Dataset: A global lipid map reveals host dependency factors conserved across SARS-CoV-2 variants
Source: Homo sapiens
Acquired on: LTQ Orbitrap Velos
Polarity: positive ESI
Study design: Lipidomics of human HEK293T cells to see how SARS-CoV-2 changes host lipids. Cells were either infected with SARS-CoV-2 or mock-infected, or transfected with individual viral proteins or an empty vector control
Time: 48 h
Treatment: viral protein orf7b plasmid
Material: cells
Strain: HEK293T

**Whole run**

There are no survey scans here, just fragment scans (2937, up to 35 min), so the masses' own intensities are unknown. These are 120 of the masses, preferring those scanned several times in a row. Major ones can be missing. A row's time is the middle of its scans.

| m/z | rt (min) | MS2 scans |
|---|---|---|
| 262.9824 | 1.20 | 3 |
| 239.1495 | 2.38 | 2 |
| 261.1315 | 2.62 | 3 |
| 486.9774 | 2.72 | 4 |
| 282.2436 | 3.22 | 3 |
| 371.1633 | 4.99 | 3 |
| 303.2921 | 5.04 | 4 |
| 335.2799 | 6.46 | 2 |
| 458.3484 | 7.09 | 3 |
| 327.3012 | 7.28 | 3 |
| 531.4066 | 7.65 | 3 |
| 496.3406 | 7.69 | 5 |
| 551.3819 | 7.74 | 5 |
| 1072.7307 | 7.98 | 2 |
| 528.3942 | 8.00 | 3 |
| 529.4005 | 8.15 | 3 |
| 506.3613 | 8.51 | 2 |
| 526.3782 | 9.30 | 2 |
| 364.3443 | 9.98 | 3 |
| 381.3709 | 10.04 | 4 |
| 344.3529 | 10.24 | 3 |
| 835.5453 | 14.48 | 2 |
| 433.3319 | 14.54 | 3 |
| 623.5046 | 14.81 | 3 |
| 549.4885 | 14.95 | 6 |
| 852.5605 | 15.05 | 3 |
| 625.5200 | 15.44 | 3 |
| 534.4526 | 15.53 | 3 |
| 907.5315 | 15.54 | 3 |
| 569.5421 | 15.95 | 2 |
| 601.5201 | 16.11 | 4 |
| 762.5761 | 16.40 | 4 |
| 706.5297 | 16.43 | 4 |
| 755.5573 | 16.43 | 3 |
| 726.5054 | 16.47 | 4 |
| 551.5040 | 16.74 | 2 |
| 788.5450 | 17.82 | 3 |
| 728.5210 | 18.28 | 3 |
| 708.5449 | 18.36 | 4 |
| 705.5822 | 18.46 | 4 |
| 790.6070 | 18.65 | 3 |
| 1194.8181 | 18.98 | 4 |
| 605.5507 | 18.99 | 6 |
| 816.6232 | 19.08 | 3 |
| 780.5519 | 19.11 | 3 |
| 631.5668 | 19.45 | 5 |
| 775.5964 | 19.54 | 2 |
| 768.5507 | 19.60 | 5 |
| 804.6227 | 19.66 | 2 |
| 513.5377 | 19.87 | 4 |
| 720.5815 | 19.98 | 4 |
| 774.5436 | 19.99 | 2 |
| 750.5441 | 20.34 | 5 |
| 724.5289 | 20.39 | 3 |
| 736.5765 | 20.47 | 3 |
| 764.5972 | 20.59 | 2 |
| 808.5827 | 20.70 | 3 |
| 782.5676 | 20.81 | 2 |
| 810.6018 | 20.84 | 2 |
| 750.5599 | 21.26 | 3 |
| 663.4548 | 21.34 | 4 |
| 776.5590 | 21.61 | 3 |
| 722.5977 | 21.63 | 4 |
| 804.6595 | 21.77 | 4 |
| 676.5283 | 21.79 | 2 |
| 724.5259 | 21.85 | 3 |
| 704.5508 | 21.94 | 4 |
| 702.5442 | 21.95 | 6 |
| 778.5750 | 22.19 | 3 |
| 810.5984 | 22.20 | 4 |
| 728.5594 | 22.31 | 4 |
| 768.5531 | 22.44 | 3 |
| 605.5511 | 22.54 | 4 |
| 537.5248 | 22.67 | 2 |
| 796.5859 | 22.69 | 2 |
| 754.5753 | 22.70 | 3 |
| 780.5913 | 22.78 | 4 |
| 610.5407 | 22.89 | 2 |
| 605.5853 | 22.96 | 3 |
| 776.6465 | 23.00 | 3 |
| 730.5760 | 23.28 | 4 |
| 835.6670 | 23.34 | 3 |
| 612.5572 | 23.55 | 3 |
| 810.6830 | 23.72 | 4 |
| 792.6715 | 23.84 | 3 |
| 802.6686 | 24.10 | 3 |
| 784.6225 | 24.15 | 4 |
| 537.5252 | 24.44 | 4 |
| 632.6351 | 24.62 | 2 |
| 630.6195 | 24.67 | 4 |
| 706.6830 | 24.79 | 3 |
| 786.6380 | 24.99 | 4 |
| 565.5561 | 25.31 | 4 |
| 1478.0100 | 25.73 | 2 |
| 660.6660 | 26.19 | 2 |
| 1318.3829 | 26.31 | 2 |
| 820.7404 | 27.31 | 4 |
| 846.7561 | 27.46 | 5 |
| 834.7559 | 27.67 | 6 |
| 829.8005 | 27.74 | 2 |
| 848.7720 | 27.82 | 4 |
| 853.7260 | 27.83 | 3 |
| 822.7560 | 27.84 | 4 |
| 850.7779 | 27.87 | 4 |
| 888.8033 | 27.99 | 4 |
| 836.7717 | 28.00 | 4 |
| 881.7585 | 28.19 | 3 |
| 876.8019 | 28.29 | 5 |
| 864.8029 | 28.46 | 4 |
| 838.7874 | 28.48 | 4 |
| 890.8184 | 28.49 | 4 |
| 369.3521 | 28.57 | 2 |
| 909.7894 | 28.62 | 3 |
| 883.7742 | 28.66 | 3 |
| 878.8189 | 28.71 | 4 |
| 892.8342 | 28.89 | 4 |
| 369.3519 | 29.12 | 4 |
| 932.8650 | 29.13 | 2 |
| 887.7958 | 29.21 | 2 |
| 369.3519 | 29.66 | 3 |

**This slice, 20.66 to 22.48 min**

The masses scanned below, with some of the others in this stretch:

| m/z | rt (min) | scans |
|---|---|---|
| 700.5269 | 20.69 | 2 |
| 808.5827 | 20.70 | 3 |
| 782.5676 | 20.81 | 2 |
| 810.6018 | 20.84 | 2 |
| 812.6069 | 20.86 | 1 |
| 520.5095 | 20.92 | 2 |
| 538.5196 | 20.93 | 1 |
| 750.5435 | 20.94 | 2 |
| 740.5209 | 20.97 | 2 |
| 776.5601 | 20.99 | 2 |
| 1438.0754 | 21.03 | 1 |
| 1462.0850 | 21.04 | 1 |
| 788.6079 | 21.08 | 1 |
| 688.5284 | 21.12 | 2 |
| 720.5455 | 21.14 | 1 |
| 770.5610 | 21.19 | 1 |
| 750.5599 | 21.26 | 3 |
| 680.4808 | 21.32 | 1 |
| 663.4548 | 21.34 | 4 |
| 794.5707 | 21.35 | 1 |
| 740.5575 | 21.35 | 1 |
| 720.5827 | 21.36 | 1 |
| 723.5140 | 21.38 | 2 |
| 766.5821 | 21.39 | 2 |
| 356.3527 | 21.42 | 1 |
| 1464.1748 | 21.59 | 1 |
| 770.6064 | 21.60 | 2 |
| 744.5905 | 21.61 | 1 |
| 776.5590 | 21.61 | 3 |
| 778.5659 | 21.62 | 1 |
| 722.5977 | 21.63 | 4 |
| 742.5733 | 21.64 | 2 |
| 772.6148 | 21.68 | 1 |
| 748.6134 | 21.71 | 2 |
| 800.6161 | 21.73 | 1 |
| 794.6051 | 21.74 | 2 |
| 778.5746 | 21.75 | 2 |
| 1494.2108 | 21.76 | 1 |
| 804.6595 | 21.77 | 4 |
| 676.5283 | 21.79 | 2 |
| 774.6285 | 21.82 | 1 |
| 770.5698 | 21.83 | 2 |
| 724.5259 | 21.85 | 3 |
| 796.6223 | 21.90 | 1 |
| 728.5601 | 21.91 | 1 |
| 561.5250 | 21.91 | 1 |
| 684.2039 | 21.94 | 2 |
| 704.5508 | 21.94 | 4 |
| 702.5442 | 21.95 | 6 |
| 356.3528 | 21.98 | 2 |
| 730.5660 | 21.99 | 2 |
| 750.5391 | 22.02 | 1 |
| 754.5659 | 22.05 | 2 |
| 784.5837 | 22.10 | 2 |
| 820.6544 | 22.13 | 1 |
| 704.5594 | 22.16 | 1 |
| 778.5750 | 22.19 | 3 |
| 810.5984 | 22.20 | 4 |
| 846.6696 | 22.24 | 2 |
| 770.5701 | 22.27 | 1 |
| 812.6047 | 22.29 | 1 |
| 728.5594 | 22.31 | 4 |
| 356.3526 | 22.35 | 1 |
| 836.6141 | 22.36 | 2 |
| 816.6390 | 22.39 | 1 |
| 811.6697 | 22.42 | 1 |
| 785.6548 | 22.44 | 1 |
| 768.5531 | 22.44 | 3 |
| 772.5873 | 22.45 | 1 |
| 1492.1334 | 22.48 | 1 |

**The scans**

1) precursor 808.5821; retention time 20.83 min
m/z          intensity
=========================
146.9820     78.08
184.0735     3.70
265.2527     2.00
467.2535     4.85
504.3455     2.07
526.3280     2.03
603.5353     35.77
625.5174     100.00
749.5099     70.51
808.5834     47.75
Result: Best ion formula, uncertain: C44H84NNaO8P+.
Fragment ions: 146.9820 = C2H5NaO4P+; 467.2535 = C23H41NaO6P+; 603.5353 = C39H71O4+; 749.5099 = C41H75NaO8P+ loss of C3H9N; 808.5834 = C44H84NNaO8P+ (precursor)

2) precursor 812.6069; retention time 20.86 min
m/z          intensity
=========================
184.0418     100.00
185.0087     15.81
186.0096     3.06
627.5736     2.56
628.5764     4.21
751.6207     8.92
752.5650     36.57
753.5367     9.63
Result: Best ion formula, uncertain: C46H85NO8P+. What was isolated is the M+2 isotope of that ion.

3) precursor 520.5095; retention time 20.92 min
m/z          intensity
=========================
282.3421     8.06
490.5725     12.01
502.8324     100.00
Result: Ion formula C34H66NO2+; adduct and structure open. A better scan would help confirm this. Some main peaks are unassigned, so the spectrum may be mixed.

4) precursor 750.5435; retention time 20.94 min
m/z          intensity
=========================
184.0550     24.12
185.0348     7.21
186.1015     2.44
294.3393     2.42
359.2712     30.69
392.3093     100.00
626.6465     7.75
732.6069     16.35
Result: Likely the lipid PE 38:4 (C43H78NO8P, [M+H-H2O]+). A better scan would help confirm this.
Fragment ions: 359.2712 = C20H40O3P+

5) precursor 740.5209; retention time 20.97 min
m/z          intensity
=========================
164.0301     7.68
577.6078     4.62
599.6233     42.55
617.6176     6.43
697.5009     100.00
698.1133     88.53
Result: Ion formula C39H76NNaO8P+; adduct and structure open. A better scan would help confirm this. Some main peaks are unassigned, so the spectrum may be mixed.

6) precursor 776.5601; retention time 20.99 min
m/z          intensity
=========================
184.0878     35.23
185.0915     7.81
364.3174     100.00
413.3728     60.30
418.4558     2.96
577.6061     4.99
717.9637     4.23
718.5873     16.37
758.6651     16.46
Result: Ion formula C45H79NO7P+; adduct and structure open. A better scan would help confirm this.

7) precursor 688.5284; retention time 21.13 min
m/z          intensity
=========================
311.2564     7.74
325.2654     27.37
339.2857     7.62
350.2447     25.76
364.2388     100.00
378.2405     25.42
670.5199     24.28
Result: Best ion formula, uncertain: C38H75NO7P+.
Fragment ions: 350.2447 = C21H34O4+•; 378.2405 = C18H37NO5P+; 670.5199 = C38H73NO6P+ loss of H2O

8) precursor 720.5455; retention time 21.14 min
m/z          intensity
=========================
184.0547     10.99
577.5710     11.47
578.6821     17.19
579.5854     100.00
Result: Best ion formula, uncertain: C39H77NO8P+. What was isolated is the M+2 isotope of that ion.

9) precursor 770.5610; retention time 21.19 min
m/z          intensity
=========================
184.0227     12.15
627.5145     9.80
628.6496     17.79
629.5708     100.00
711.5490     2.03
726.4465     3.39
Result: Best ion formula, uncertain: C43H79NO8P+. What was isolated is the M+2 isotope of that ion.

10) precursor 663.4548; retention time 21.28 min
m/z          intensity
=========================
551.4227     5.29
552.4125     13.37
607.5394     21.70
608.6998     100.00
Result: Ion formula C42H64O4P+; adduct and structure open. A better scan would help confirm this. Some main peaks are unassigned, so the spectrum may be mixed.

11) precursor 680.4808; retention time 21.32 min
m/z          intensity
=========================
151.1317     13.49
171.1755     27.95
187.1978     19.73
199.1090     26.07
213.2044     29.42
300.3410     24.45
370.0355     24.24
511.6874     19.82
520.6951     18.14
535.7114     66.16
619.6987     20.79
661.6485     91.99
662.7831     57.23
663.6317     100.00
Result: Ion formula C42H67NO4P+; adduct and structure open. This ion alone may not settle the call. Some main peaks are unassigned, so the spectrum may be mixed.

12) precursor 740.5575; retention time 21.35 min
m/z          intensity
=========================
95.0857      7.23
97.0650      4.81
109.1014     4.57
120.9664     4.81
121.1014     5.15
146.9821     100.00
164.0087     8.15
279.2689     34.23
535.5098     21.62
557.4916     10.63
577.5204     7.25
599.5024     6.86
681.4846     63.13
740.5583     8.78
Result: Ion C40H80NNaO7P+, likely [M+Na]+ of C40H80NO7P; structure open. Likely class: Glycerophospholipids.
Fragment ions: 95.0857 = C7H11+; 97.0650 = C6H9O+; 109.1014 = C8H13+; 121.1014 = C9H13+; 146.9821 = C2H5NaO4P+; 164.0087 = C2H8NNaO4P+; 279.2689 = C19H35O+; 535.5098 = C35H67O3+; 557.4916 = C35H66NaO3+ loss of C5H14NO4P; 577.5204 = C37H69O4+; 681.4846 = C37H71NaO7P+ loss of C3H9N; 740.5583 = C40H80NNaO7P+ (precursor)

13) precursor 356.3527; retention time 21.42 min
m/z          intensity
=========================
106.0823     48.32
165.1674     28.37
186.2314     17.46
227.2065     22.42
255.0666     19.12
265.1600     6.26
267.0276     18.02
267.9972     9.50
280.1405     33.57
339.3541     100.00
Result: Best ion formula, uncertain: C22H46NO2+. Some main peaks are unassigned, so the spectrum may be mixed.

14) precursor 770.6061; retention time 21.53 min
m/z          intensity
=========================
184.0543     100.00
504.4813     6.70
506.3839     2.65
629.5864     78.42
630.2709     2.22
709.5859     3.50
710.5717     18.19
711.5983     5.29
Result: Best ion formula, uncertain: C44H85NO7P+. A better scan would help confirm this. Some main peaks are unassigned, so the spectrum may be mixed.

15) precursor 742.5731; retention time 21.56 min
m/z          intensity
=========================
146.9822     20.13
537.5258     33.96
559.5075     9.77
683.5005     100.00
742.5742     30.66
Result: Ion C40H82NNaO7P+, likely [M+Na]+ of C40H82NO7P; structure open. Likely class: Glycerophospholipids.
Fragment ions: 146.9822 = C2H5NaO4P+; 537.5258 = C35H69O3+; 559.5075 = C35H68NaO3+ loss of C5H14NO4P; 683.5005 = C37H73NaO7P+ loss of C3H9N; 742.5742 = C40H82NNaO7P+ (precursor)

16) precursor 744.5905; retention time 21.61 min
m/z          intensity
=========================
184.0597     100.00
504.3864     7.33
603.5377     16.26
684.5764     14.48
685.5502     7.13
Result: Best ion formula, uncertain: C42H83NO7P+.
Fragment ions: 184.0597 = C8H10NO4+

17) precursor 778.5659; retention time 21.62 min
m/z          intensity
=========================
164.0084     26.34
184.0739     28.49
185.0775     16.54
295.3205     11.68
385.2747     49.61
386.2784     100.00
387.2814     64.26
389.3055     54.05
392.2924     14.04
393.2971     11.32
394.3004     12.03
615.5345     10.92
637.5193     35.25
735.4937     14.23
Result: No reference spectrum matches. No formula scored well.

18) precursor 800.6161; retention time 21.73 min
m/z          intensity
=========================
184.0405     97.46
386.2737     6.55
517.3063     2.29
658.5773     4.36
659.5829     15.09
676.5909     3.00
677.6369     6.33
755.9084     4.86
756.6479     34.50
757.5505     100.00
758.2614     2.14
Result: Best ion formula, uncertain: C45H87NO8P+. A better scan would help confirm this. Some main peaks are unassigned, so the spectrum may be mixed.

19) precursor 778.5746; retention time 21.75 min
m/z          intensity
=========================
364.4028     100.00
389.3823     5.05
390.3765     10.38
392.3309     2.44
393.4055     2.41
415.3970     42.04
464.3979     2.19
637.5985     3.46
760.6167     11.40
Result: Ion formula C45H81NO7P+; adduct and structure open. A better scan would help confirm this.

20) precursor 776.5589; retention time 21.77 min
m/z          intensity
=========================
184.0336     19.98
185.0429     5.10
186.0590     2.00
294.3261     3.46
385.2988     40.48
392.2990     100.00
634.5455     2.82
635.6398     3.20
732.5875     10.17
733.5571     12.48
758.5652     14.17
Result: Best ion formula, uncertain: C45H79NO7P+. A better scan would help confirm this.

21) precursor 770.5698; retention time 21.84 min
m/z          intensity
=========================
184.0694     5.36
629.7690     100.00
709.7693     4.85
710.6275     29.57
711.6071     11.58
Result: Best ion formula, uncertain: C43H81NO8P+. Some main peaks are unassigned, so the spectrum may be mixed.

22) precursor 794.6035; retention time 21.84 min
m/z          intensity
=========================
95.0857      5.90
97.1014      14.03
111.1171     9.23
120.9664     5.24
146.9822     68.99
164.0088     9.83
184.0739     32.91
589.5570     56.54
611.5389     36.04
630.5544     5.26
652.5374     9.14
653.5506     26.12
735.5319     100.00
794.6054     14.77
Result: Tentatively the lipid PC O-36:2 (C44H86NO7P, [M+Na]+).
Fragment ions: 95.0857 = C7H11+; 97.1014 = C7H13+; 111.1171 = C8H15+; 146.9822 = C2H5NaO4P+; 164.0088 = C2H8NNaO4P+; 589.5570 = C39H73O3+; 611.5389 = C39H72NaO3+ loss of C5H14NO4P; 735.5319 = C41H77NaO7P+ loss of C3H9N; 794.6054 = C44H86NNaO7P+ (precursor)

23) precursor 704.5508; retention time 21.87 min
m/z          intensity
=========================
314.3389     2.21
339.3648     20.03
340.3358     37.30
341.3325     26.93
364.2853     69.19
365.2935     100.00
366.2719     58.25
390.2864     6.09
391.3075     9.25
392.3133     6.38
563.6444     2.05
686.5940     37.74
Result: Best ion formula, uncertain: C39H77NO7P+. What was isolated is the M+2 isotope of that ion.

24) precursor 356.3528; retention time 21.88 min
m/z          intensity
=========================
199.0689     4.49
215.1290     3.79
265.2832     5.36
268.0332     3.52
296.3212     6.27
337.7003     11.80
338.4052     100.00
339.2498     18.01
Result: Best ion formula, uncertain: C22H46NO2+. Some main peaks are unassigned, so the spectrum may be mixed.

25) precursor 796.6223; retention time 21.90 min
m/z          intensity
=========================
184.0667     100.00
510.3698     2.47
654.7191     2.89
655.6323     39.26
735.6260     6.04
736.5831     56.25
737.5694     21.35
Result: Best ion formula, uncertain: C46H87NO7P+.

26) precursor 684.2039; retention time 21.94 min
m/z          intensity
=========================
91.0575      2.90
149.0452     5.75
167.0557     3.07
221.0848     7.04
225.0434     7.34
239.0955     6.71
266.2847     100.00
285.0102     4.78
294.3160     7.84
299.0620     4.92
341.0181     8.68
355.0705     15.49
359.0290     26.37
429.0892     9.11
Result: Likely siloxane background ion.

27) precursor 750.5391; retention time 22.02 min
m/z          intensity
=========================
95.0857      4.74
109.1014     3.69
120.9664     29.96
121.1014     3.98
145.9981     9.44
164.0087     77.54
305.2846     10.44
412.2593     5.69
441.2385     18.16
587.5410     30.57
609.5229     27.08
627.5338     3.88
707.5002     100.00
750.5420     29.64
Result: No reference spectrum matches. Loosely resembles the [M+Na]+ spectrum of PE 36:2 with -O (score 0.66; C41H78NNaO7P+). No formula scored well.

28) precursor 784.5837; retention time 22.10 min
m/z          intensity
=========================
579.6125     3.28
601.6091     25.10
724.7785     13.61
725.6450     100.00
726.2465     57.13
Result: Best ion formula, uncertain: C42H84NNaO8P+. A better scan would help confirm this. Some main peaks are unassigned, so the spectrum may be mixed.

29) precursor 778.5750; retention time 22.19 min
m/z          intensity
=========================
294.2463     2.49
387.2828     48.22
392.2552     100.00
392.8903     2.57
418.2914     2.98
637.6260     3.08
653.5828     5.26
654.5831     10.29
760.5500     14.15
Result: Best ion formula, uncertain: C45H81NO7P+.

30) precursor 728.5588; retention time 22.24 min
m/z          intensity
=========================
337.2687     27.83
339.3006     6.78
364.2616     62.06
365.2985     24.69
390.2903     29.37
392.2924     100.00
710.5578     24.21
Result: Ion C41H79NO7P+, likely [M+H]+ of C41H78NO7P; structure open. Likely class: Glycerophospholipids. A better scan would help confirm this.
Fragment ions: 364.2616 = C18H39NO4P+; 392.2924 = C20H43NO4P+

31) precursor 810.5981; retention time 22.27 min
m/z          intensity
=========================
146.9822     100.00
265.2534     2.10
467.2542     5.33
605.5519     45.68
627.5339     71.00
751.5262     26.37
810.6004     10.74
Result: Best ion formula, uncertain: C44H86NNaO8P+. A better scan would help confirm this.
Fragment ions: 146.9822 = C2H5NaO4P+; 467.2542 = C23H41NaO6P+; 605.5519 = C39H73O4+; 751.5262 = C41H77NaO8P+ loss of C3H9N; 810.6004 = C44H86NNaO8P+ (precursor)

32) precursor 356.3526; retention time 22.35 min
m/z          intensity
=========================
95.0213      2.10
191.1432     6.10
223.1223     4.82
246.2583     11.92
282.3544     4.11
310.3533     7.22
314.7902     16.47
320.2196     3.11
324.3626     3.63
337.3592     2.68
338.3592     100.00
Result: Best ion formula, uncertain: C22H46NO2+. Some main peaks are unassigned, so the spectrum may be mixed.

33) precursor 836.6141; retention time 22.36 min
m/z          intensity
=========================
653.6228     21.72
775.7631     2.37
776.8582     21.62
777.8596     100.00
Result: Best ion formula, uncertain: C46H88NNaO8P+. A better scan would help confirm this. Some main peaks are unassigned, so the spectrum may be mixed.

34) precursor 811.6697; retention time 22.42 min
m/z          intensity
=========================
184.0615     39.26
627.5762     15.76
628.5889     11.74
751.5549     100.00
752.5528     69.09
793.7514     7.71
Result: Best ion formula, uncertain: C47H92N2O6P+. A better scan would help confirm this. Some main peaks are unassigned, so the spectrum may be mixed.

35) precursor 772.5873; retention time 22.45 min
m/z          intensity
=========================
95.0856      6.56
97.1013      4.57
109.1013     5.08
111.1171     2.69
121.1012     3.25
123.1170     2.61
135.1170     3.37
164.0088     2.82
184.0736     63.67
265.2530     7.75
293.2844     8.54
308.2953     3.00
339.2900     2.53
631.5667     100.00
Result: Ion formula C43H83NO8P+; adduct and structure open.
Fragment ions: 95.0856 = C7H11+; 97.1013 = C7H13+; 109.1013 = C8H13+; 184.0736 = C5H15NO4P+; 265.2530 = C18H33O+; 293.2844 = C20H37O+; 631.5667 = C41H75O4+ loss of C2H8NO4P

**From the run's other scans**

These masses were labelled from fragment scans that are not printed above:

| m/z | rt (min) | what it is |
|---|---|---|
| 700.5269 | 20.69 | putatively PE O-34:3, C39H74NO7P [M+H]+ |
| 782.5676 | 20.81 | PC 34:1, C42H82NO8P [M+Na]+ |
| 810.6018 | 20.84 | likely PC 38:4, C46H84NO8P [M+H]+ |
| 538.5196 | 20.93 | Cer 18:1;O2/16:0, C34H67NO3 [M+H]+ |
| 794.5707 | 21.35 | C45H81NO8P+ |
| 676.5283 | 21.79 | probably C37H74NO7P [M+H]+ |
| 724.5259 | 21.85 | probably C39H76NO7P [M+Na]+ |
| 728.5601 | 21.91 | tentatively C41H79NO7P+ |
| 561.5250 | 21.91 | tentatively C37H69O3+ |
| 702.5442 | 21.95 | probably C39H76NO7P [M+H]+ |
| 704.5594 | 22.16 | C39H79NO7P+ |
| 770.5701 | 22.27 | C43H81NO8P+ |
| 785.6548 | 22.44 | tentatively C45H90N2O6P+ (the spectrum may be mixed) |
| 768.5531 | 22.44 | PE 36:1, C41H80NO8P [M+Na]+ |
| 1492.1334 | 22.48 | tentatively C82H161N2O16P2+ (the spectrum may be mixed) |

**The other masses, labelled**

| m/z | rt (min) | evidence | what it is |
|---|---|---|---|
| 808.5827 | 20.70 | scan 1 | tentatively C44H84NNaO8P+ |
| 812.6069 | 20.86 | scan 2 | perhaps an isotope peak of C46H85NO8P+ |
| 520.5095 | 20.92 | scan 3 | probably C34H66NO2+ (the spectrum may be mixed) |
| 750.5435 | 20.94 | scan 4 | likely PE 38:4, C43H78NO8P [M+H-H2O]+ |
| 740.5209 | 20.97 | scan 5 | probably C39H76NNaO8P+ (the spectrum may be mixed) |
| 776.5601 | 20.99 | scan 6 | probably C45H79NO7P+ |
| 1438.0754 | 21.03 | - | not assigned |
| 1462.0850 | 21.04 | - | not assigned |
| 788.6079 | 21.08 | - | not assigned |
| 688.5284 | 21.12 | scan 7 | tentatively C38H75NO7P+ |
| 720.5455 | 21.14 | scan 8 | perhaps an isotope peak of C39H77NO8P+ |
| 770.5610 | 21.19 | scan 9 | perhaps an isotope peak of C43H79NO8P+ |
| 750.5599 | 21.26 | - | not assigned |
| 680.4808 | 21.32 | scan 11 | probably C42H67NO4P+ (the spectrum may be mixed) |
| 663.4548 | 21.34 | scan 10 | probably C42H64O4P+ (the spectrum may be mixed) |
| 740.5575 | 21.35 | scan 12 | probably C40H80NO7P [M+Na]+ |
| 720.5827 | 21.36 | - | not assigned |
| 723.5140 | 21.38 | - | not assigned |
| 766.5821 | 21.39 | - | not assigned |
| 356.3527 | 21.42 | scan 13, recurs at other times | tentatively C22H46NO2+ (the spectrum may be mixed) (perhaps background, or a peak's tail) |
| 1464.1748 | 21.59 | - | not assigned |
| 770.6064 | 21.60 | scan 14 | tentatively C44H85NO7P+ (the spectrum may be mixed) |
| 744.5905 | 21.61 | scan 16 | tentatively C42H83NO7P+ |
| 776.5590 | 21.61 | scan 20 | tentatively C45H79NO7P+ |
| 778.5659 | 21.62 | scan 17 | not assigned |
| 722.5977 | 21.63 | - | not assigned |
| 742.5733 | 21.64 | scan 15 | probably C40H82NO7P [M+Na]+ |
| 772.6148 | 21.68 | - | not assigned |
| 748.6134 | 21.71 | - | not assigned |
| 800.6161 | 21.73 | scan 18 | tentatively C45H87NO8P+ (the spectrum may be mixed) |
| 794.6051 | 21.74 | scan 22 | tentatively PC O-36:2, C44H86NO7P [M+Na]+ |
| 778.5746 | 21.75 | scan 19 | probably C45H81NO7P+ |
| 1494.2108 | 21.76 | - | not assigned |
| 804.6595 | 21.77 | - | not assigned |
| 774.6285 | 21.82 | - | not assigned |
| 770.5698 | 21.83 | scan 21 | tentatively C43H81NO8P+ (the spectrum may be mixed) |
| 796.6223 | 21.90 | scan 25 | tentatively C46H87NO7P+ |
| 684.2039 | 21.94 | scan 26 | probably a siloxane background ion |
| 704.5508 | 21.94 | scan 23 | perhaps an isotope peak of C39H77NO7P+ |
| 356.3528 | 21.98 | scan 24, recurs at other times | tentatively C22H46NO2+ (the spectrum may be mixed) (perhaps background, or a peak's tail) |
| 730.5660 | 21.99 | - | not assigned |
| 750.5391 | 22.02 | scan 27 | not assigned |
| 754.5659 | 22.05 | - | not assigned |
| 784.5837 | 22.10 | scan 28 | tentatively C42H84NNaO8P+ (the spectrum may be mixed) |
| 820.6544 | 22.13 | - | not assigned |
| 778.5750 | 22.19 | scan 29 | tentatively C45H81NO7P+ |
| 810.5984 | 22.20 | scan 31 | tentatively C44H86NNaO8P+ |
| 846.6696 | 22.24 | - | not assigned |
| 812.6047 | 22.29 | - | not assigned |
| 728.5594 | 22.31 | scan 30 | probably C41H78NO7P [M+H]+ |
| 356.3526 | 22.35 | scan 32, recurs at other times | tentatively C22H46NO2+ (the spectrum may be mixed) (perhaps background, or a peak's tail) |
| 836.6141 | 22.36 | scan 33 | tentatively C46H88NNaO8P+ (the spectrum may be mixed) |
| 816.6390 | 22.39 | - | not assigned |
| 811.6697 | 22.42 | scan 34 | tentatively C47H92N2O6P+ (the spectrum may be mixed) |
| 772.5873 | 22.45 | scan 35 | C43H83NO8P+ |